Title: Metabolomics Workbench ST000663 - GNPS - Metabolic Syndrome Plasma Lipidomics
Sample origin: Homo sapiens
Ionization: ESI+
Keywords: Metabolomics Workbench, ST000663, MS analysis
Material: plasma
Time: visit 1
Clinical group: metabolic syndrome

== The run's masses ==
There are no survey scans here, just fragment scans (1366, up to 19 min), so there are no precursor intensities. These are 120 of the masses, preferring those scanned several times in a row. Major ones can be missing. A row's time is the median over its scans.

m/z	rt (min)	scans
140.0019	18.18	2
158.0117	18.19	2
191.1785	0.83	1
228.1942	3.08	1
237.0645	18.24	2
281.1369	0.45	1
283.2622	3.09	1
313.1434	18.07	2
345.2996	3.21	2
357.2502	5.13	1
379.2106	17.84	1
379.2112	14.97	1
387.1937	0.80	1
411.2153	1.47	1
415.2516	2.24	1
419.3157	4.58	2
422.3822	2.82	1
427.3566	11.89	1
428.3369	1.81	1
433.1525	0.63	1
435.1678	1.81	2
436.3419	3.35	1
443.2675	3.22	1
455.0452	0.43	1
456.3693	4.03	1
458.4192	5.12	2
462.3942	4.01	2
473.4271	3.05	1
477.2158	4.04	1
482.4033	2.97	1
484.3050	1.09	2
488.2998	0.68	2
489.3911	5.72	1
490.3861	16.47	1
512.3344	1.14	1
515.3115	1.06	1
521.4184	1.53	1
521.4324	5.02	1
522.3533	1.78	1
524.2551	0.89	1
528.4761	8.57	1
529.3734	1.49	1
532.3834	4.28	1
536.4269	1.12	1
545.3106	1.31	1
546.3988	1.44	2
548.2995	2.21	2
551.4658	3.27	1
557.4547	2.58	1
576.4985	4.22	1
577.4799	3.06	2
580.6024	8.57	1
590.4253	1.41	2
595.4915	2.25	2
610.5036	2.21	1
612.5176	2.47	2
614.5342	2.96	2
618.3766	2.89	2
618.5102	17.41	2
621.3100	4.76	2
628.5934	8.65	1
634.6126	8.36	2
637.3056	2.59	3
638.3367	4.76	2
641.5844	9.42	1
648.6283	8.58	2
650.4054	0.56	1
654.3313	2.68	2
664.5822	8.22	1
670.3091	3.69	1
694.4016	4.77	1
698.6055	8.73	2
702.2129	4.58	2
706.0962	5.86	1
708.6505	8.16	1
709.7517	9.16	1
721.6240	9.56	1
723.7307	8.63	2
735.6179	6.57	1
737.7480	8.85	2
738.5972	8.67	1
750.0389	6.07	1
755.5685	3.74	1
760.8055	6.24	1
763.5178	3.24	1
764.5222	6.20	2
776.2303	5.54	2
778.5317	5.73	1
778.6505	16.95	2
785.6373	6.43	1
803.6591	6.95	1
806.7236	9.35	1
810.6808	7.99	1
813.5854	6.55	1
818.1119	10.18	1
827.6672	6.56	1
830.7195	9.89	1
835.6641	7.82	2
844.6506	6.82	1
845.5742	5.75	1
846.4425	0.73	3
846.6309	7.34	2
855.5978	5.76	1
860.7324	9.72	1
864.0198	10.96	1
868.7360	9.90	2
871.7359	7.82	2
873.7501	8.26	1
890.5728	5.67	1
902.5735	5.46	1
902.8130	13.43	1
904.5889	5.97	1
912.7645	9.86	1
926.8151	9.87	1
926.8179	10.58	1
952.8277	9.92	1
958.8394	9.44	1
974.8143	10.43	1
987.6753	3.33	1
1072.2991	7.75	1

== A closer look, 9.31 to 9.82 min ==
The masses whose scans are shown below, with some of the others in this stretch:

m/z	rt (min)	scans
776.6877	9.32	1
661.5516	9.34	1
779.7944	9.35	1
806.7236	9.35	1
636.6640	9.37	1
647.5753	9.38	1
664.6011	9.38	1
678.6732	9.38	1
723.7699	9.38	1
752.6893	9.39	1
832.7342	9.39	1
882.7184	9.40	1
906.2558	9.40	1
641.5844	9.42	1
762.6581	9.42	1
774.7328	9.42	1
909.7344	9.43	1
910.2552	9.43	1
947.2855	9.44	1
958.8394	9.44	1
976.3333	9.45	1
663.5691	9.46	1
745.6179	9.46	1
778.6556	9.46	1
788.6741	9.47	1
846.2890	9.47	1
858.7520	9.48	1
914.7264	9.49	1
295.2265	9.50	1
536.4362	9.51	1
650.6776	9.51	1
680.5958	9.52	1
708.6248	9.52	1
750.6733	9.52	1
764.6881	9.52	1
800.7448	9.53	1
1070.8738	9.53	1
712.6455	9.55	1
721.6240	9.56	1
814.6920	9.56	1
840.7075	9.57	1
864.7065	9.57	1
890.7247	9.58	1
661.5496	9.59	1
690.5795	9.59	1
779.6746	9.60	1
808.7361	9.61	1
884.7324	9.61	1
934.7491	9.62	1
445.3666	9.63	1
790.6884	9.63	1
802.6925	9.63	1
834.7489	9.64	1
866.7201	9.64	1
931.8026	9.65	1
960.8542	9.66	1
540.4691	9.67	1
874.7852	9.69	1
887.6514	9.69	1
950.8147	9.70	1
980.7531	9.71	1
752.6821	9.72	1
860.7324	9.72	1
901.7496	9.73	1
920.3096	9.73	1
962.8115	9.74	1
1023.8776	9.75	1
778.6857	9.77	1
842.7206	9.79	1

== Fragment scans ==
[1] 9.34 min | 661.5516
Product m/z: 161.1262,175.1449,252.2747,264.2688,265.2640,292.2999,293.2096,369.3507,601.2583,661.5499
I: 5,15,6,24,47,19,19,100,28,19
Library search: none. Candidate ion formulas, none certain: C40H73N2O5+ 0.20.

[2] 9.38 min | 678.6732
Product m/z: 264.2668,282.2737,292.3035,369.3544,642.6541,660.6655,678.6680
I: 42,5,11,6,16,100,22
Ion formula probably C44H88NO3+. Another ion of the same compound would help confirm this. Estimated probability 0.57.
Peak formulas, by exact mass: 369.3544 = C27H45+ | 642.6541 = C44H84NO+ (loss of 2 H2O) | 660.6655 = C44H86NO2+ (loss of H2O)

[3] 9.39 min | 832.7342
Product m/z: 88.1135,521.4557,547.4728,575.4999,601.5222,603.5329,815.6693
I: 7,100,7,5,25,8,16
[M+NH4]+ of TG 49:3, C52H94O6 (rule-based lipid annotation).
Peak formulas, by exact mass: 521.4557 = C33H61O4+ | 547.4728 = C35H63O4+ | 575.4999 = C37H67O4+ | 601.5222 = C39H69O4+ | 603.5329 = C39H71O4+

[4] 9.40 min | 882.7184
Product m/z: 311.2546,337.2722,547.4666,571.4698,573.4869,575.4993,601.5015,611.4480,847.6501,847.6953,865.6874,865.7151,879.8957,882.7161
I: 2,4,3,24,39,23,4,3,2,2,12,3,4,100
Ion formula probably C55H96NO7+.
Peak formulas, by exact mass: 337.2722 = C21H37O3+ | 571.4698 = C37H63O4+ | 573.4869 = C37H65O4+ | 601.5015 = C35H69O7+ | 865.6874 = C55H93O7+ (loss of NH3) | 882.7161 = C55H96NO7+ precursor

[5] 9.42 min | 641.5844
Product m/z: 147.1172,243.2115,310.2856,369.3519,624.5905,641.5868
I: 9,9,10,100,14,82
Ion formula probably C43H77O3+. Estimated probability 0.65.
Peak formulas, by exact mass: 147.1172 = C11H15+ | 243.2115 = C18H27+ | 369.3519 = C27H45+ | 641.5868 = C43H77O3+ precursor
Possible structures for C43H76O3 [M+H]+ (probability): CC(C)CCCC(C)C1CCC2C3CC=C4CC(OC(=O)CCCCCCCCCCCCCCCO)CCC4(C)C3CCC12C (in silico): 0.10 | CCCCCCCCCCCCCCCOC(=O)OC1CCC2(C)C(=CCC3C2CCC2(C)C(C(C)CCCC(C)C)CCC32)C1 (in silico): 0.03 | not listed: 0.87

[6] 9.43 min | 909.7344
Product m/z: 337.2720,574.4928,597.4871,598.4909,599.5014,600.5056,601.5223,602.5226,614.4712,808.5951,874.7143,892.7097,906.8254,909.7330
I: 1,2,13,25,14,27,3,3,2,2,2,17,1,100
Ion formula probably C54H102O8P+. Another ion of the same compound would help confirm this. Estimated probability 0.54.
Peak formulas, by exact mass: 337.2720 = C21H37O3+ | 597.4871 = C32H70O7P+ | 599.5014 = C39H67O4+ | 601.5223 = C39H69O4+ | 909.7330 = C54H102O8P+ precursor

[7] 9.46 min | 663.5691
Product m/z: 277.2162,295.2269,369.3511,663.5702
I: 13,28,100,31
Ion C45H75O3+, likely [M+H]+ of C45H74O3; structure open. Estimated probability 1.00. Class: Steroids and steroid derivatives.
Peak formulas, by exact mass: 277.2162 = C18H29O2+ | 295.2269 = C18H31O3+ | 369.3511 = C27H45+ | 663.5702 = C45H75O3+ precursor
Possible structures for C45H74O3 [M+H]+ (probability): CCCCCc1oc(CCCCCCC(=O)OC2CCC3(C)C(=CCC4C3CCC3(C)C(C(C)CCCC(C)C)CCC43)C2)c(C)c1C: 0.14 | not listed: 0.86

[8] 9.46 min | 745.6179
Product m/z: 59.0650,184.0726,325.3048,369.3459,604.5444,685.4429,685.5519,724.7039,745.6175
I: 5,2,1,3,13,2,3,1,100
Likely the lipid SM 37:1;O2 (C42H85N2O6P, [M+H]+). Estimated probability 0.82.
Peak formulas, by exact mass: 184.0726 = C5H15NO4P+ | 369.3459 = C22H45N2O2+ | 604.5444 = C35H75NO4P+ (loss of C7H11NO2) | 685.5519 = C40H78O6P+ (loss of C2H8N2) | 745.6175 = C42H86N2O6P+ precursor

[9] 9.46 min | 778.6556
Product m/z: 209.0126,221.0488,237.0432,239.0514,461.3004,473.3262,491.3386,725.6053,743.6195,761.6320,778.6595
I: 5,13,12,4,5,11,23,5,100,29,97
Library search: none. No confident formula. Precursor loses NH3 to 761.6320, H2O + NH3 to 743.6195.

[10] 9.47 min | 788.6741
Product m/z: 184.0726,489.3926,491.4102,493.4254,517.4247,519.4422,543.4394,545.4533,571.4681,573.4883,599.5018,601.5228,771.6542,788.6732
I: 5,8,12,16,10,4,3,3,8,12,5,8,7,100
Lipid: TG 46:4 (C49H86O6, [M+NH4]+).
Peak formulas, by exact mass: 489.3926 = C31H53O4+ | 491.4102 = C31H55O4+ | 493.4254 = C31H57O4+ | 517.4247 = C33H57O4+ | 519.4422 = C33H59O4+ | 543.4394 = C35H59O4+ | 545.4533 = C35H61O4+ | 573.4883 = C37H65O4+ | 599.5018 = C39H67O4+ (loss of C10H23NO2) | 601.5228 = C39H69O4+ (loss of C10H21NO2) | 771.6542 = C49H87O6+ (loss of NH3) | 788.6732 = C49H90NO6+ precursor

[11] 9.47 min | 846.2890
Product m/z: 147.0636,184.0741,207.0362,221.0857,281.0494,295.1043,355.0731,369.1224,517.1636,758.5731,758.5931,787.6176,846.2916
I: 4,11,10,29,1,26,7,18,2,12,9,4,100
Reads as siloxane background ion. Estimated probability 0.95.

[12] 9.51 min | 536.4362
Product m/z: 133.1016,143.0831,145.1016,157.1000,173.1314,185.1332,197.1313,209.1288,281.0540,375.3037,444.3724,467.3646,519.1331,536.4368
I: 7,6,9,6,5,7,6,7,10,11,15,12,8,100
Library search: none. No confident formula. By mass alone: 145.1016 C11H13+, 133.1016 C10H13+.

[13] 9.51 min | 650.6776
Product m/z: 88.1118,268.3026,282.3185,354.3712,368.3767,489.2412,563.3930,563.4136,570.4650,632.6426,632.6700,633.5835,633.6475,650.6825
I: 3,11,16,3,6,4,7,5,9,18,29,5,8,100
Ion formula probably C43H88NO2+. This scan alone may not settle the call.

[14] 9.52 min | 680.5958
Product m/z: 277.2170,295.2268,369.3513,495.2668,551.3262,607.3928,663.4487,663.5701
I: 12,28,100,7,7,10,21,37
Elutes with scan 7, and the two masses fit one molecule, C45H74O3, as [M+H]+ there and [M+NH4]+ here. That would make the ion C45H78NO3+.
Peak formulas, by exact mass: 277.2170 = C18H29O2+ | 295.2268 = C18H31O3+ | 369.3513 = C27H45+ | 663.5701 = C45H75O3+ (loss of NH3)
Possible structures for C45H74O3 [M+NH4]+ (probability): CCCCCc1oc(CCCCCCC(=O)OC2CCC3(C)C(=CCC4C3CCC3(C)C(C(C)CCCC(C)C)CCC43)C2)c(C)c1C: 0.14 | CCCc1oc(CCCCCCCCC(=O)OC2CCC3(C)C(=CCC4C3CCC3(C)C(C(C)CCCC(C)C)CCC43)C2)c(C)c1C: 0.10 | not listed: 0.76

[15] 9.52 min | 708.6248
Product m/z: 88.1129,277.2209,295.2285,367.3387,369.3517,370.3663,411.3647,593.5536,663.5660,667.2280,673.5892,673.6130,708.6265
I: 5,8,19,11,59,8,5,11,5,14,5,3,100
Tentatively CCCCCc1oc(CCCCCCCCC(=O)OC2CCC3(C)C(=CCC4C3CCC3(C)C(C(C)CCCC(C)C)CCC43)C2)c(C)c1C or a related isomer (C47H78O3, [M+NH4]+). Estimated probability 0.52. Class: Steroids and steroid derivatives.
Peak formulas, by exact mass: 295.2285 = C18H31O3+ | 367.3387 = C27H43+ | 369.3517 = C27H45+ | 370.3663 = C23H48NO2+ | 411.3647 = C29H47O+ | 593.5536 = C41H71NO+• | 673.5892 = C47H77O2+ (loss of H2O + NH3) | 708.6265 = C47H82NO3+ precursor
Possible structures for C47H78O3 [M+NH4]+ (probability): CCCCCc1oc(CCCCCCCCC(=O)OC2CCC3(C)C(=CCC4C3CCC3(C)C(C(C)CCCC(C)C)CCC43)C2)c(C)c1C: 0.06 | CCCCCCc1cc(C)c(CCCCCCCCC(=O)OC2CCC3(C)C(=CCC4C3CCC3(C)C(C(C)CCCC(C)C)CCC43)C2)o1: 0.06 | CCCc1oc(CCCCCCCCCCC(=O)OC2CCC3(C)C(=CCC4C3CCC3(C)C(C(C)CCCC(C)C)CCC43)C2)c(C)c1C: 0.04 | not listed: 0.84

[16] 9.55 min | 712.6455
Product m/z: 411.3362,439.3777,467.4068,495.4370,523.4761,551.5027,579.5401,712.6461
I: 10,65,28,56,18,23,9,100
Level 3: TG 40:0 | C43H82O6 | [M+NH4]+.
Peak formulas, by exact mass: 439.3777 = C27H51O4+ | 467.4068 = C29H55O4+ | 523.4761 = C33H63O4+ (loss of C10H23NO2) | 551.5027 = C35H67O4+ (loss of C8H19NO2) | 579.5401 = C40H69NO+• | 712.6461 = C43H86NO6+ precursor

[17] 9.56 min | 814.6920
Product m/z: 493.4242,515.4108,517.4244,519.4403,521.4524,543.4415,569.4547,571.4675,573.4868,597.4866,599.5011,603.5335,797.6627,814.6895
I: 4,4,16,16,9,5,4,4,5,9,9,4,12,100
[M+NH4]+ of TG 48:5, C51H88O6 (rule-based lipid annotation). Sum composition; the individual chains are not resolved.
Peak formulas, by exact mass: 493.4242 = C31H57O4+ | 515.4108 = C33H55O4+ | 517.4244 = C33H57O4+ | 519.4403 = C33H59O4+ | 543.4415 = C35H59O4+ | 569.4547 = C37H61O4+ | 573.4868 = C37H65O4+ | 597.4866 = C39H65O4+ | 599.5011 = C39H67O4+ | 603.5335 = C39H71O4+ | 797.6627 = C51H89O6+ (loss of NH3) | 814.6895 = C51H92NO6+ precursor

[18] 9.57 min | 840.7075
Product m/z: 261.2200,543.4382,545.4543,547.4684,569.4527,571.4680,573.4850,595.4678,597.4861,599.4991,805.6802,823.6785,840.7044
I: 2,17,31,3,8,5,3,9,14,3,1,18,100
triacylglycerol; TG 50:6; C53H90O6; [M+NH4]+.
Peak formulas, by exact mass: 261.2200 = C18H29O+ | 543.4382 = C35H59O4+ | 545.4543 = C35H61O4+ | 573.4850 = C37H65O4+ | 597.4861 = C39H65O4+ | 823.6785 = C53H91O6+ (loss of NH3) | 840.7044 = C53H94NO6+ precursor

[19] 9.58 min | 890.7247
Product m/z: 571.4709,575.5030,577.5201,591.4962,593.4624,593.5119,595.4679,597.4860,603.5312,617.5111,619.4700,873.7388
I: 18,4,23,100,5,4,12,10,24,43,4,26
Ion formula probably C57H96NO6+.
Peak formulas, by exact mass: 571.4709 = C37H63O4+ | 575.5030 = C37H67O4+ | 577.5201 = C37H69O4+ | 591.4962 = C37H67O5+ | 593.5119 = C37H69O5+ | 597.4860 = C39H65O4+ | 603.5312 = C39H71O4+ | 617.5111 = C39H69O5+ | 619.4700 = C41H63O4+

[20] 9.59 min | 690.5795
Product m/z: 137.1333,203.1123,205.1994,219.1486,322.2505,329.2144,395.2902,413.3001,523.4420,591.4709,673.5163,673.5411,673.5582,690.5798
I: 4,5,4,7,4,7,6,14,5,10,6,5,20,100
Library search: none. No confident formula. Precursor loses NH3 to 673.5582. By mass alone: 137.1333 C10H17+.

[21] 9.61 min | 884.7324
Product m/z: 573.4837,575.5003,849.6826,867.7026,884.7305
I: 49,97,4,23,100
Ion formula probably C55H98NO7+.
Peak formulas, by exact mass: 575.5003 = C37H67O4+ | 867.7026 = C55H95O7+ (loss of NH3) | 884.7305 = C55H98NO7+ precursor

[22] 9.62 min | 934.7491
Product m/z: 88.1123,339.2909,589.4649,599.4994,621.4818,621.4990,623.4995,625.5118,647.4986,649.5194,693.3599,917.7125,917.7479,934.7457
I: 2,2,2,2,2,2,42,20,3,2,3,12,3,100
Ion C59H100NO7+, likely [M+NH4]+ of C59H96O7; structure open. Estimated probability 0.86. Class: Glycerolipids.
Peak formulas, by exact mass: 339.2909 = C21H39O3+ | 589.4649 = C40H61O3+ | 623.4995 = C41H67O4+ | 649.5194 = C43H69O4+ | 934.7457 = C59H100NO7+ precursor

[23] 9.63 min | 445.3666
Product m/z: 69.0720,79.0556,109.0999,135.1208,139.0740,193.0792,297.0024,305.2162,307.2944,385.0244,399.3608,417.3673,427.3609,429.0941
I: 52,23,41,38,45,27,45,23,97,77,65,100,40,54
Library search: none. No confident formula. Precursor loses CH2O2 to 399.3608.

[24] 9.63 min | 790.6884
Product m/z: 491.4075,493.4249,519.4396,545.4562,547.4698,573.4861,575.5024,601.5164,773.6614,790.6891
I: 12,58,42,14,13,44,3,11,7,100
Lipid: TG 46:3 (C49H88O6, [M+NH4]+).
Peak formulas, by exact mass: 491.4075 = C31H55O4+ | 493.4249 = C31H57O4+ | 519.4396 = C33H59O4+ | 545.4562 = C35H61O4+ | 547.4698 = C35H63O4+ | 573.4861 = C37H65O4+ | 575.5024 = C37H67O4+ | 601.5164 = C39H69O4+ (loss of C10H23NO2) | 773.6614 = C49H89O6+ (loss of NH3) | 790.6891 = C49H92NO6+ precursor

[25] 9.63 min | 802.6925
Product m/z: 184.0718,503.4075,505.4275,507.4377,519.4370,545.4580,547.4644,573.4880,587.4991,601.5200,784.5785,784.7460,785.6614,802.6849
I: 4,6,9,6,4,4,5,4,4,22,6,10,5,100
Level 3: TG 47:4 | C50H88O6 | [M+NH4]+.
Peak formulas, by exact mass: 503.4075 = C32H55O4+ | 505.4275 = C32H57O4+ | 507.4377 = C32H59O4+ | 545.4580 = C35H61O4+ | 573.4880 = C37H65O4+ | 601.5200 = C39H69O4+ | 785.6614 = C50H89O6+ (loss of NH3) | 802.6849 = C50H92NO6+ precursor

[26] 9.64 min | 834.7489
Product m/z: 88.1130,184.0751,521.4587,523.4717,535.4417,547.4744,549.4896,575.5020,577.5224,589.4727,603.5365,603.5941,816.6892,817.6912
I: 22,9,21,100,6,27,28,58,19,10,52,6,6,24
Ion formula probably C52H100NO6+. Estimated probability 0.63.
Peak formulas, by exact mass: 184.0751 = C12H10NO+ | 521.4587 = C33H61O4+ | 523.4717 = C33H63O4+ | 547.4744 = C35H63O4+ | 549.4896 = C35H65O4+ | 575.5020 = C37H67O4+ | 577.5224 = C37H69O4+ | 603.5365 = C39H71O4+

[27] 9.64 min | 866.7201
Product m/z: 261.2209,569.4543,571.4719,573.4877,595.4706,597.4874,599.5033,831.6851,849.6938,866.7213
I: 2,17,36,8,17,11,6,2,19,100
[M+NH4]+ of TG 52:7, C55H92O6 (rule-based lipid annotation). Only the total of carbons and double bonds is known.
Peak formulas, by exact mass: 261.2209 = C18H29O+ | 569.4543 = C37H61O4+ | 571.4719 = C37H63O4+ | 573.4877 = C37H65O4+ | 595.4706 = C39H63O4+ | 597.4874 = C39H65O4+ | 599.5033 = C39H67O4+ | 831.6851 = C55H91O5+ (loss of H2O + NH3) | 849.6938 = C55H93O6+ (loss of NH3) | 866.7213 = C55H96NO6+ precursor

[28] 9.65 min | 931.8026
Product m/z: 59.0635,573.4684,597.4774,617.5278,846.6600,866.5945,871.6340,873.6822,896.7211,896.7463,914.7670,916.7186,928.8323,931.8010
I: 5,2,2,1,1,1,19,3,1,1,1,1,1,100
Ion formula probably C57H107N2O7+. Another ion of the same compound would help confirm this.

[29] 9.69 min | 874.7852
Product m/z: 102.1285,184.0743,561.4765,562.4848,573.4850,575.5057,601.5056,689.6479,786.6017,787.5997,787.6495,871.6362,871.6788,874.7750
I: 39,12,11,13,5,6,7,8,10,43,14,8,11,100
Ion formula probably C55H104NO6+. Estimated probability 0.76. Class: Glycerolipids.
Peak formulas, by exact mass: 561.4765 = C35H63NO4+• | 562.4848 = C35H64NO4+ | 573.4850 = C37H65O4+ | 575.5057 = C37H67O4+ | 601.5056 = C38H67NO4+• | 689.6479 = C45H85O4+ (loss of C10H19NO2)

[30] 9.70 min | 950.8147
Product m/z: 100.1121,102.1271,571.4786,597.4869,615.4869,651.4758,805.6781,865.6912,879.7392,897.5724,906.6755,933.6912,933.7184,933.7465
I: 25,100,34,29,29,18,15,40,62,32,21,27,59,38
Composition C61H108NO6+; not identified further.

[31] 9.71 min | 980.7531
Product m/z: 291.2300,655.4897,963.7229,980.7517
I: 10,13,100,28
Ion formula probably C58H103NNaO9+. Another ion of the same compound would help confirm this. Estimated probability 0.71.
Peak formulas, by exact mass: 291.2300 = C17H32NaO2+ | 963.7229 = C58H100NaO9+ (loss of NH3) | 980.7517 = C58H103NNaO9+ precursor

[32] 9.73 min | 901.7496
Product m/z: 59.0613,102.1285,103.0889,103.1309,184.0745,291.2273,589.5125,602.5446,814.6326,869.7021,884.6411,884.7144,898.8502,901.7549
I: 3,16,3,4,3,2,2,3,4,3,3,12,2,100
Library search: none. No confident formula. By mass alone: 102.1285 C6H16N+, 59.0613 C2H7N2+.

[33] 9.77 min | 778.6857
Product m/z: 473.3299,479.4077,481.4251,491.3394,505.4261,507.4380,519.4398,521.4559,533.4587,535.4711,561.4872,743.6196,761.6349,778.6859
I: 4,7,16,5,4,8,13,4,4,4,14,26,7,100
[M+NH4]+ of TG 45:2, C48H88O6 (rule-based lipid annotation). Sum composition; the individual chains are not resolved.
Peak formulas, by exact mass: 479.4077 = C30H55O4+ | 481.4251 = C30H57O4+ | 505.4261 = C32H57O4+ | 507.4380 = C32H59O4+ | 519.4398 = C33H59O4+ | 521.4559 = C33H61O4+ | 533.4587 = C34H61O4+ | 535.4711 = C34H63O4+ | 561.4872 = C36H65O4+ | 778.6859 = C48H92NO6+ precursor

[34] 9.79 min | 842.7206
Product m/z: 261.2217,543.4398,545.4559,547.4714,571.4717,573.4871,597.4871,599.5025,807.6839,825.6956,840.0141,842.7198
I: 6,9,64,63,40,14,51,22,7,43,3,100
Lipid: TG 50:5 (C53H92O6, [M+NH4]+).
Peak formulas, by exact mass: 261.2217 = C18H29O+ | 543.4398 = C35H59O4+ | 545.4559 = C35H61O4+ | 547.4714 = C35H63O4+ | 571.4717 = C37H63O4+ | 573.4871 = C37H65O4+ | 597.4871 = C39H65O4+ | 599.5025 = C39H67O4+ | 807.6839 = C53H91O5+ (loss of H2O + NH3) | 825.6956 = C53H93O6+ (loss of NH3) | 842.7198 = C53H96NO6+ precursor

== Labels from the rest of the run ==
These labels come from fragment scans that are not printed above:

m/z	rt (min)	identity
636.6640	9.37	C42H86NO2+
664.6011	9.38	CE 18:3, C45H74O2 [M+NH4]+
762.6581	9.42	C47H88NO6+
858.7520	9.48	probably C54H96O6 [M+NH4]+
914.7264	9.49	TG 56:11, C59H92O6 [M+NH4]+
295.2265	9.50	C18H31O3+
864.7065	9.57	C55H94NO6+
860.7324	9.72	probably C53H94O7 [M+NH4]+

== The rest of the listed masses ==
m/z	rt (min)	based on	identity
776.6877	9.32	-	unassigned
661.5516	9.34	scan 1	unassigned
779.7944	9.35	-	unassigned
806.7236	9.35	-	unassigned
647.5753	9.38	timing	probably [M+H]+ of the molecule that gives 664.6011 (CE 18:3)
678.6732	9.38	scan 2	tentatively C44H88NO3+
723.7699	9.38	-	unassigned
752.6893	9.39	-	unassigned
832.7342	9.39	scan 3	TG 49:3, C52H94O6 [M+NH4]+
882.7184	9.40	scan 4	tentatively C55H96NO7+
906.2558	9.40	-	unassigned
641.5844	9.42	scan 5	tentatively C43H77O3+
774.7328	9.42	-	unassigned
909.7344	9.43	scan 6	tentatively C54H102O8P+
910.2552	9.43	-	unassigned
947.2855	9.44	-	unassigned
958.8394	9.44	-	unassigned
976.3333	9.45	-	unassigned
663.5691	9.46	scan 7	probably C45H74O3 [M+H]+
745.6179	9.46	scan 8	likely SM 37:1;O2, C42H85N2O6P [M+H]+
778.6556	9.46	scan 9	unassigned
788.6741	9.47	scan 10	TG 46:4, C49H86O6 [M+NH4]+
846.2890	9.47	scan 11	probably a siloxane background ion
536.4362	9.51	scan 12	unassigned
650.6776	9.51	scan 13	tentatively C43H88NO2+
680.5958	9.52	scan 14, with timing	probably [M+NH4]+ of the molecule that gives 663.5691 (C45H74O3)
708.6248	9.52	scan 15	tentatively CCCCCc1oc(CCCCCCCCC(=O)OC2CCC3(C)C(=CCC4C3CCC3(C)C(C(C)CCCC(C)C)CCC43)C2)c(C)c1C or an isomer, C47H78O3 [M+NH4]+
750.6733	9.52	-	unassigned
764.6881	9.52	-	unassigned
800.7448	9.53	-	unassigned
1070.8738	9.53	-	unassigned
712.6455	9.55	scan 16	TG 40:0, C43H82O6 [M+NH4]+
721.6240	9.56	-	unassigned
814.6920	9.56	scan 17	TG 48:5, C51H88O6 [M+NH4]+
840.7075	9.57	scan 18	TG 50:6, C53H90O6 [M+NH4]+
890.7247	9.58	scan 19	tentatively C57H96NO6+
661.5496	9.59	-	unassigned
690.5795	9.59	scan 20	unassigned
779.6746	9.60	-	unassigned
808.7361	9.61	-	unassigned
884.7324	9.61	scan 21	tentatively C55H98NO7+
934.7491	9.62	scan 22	probably C59H96O7 [M+NH4]+
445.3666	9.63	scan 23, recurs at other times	unassigned (perhaps background, or a peak's tail)
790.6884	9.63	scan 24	TG 46:3, C49H88O6 [M+NH4]+
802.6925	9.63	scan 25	TG 47:4, C50H88O6 [M+NH4]+
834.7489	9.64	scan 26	tentatively C52H100NO6+
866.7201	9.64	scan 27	TG 52:7, C55H92O6 [M+NH4]+
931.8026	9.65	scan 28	tentatively C57H107N2O7+
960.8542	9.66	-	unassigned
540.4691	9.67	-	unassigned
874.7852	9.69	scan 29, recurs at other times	tentatively C55H104NO6+ (perhaps background, or a peak's tail)
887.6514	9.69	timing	probably [M+K]+ of the molecule that gives 866.7201 (TG 52:7)
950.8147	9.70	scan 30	probably C61H108NO6+
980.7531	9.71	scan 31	tentatively C58H103NNaO9+
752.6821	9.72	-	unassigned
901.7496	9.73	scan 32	unassigned
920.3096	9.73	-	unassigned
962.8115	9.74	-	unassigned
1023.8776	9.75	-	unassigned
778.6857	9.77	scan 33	TG 45:2, C48H88O6 [M+NH4]+
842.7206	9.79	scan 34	TG 50:5, C53H92O6 [M+NH4]+

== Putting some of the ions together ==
- At 9.38 min, 2 masses probably come from one molecule, CE 18:3 (C45H74O2): 664.6011 [M+NH4]+ and 647.5753 [M+H]+.
- At 9.46 min, 2 masses probably come from one molecule, C45H74O3: 663.5691 [M+H]+ and 680.5958 [M+NH4]+.
- At 9.64 min, 2 masses probably come from one molecule, TG 52:7 (C55H92O6): 866.7201 [M+NH4]+ and 887.6514 [M+K]+.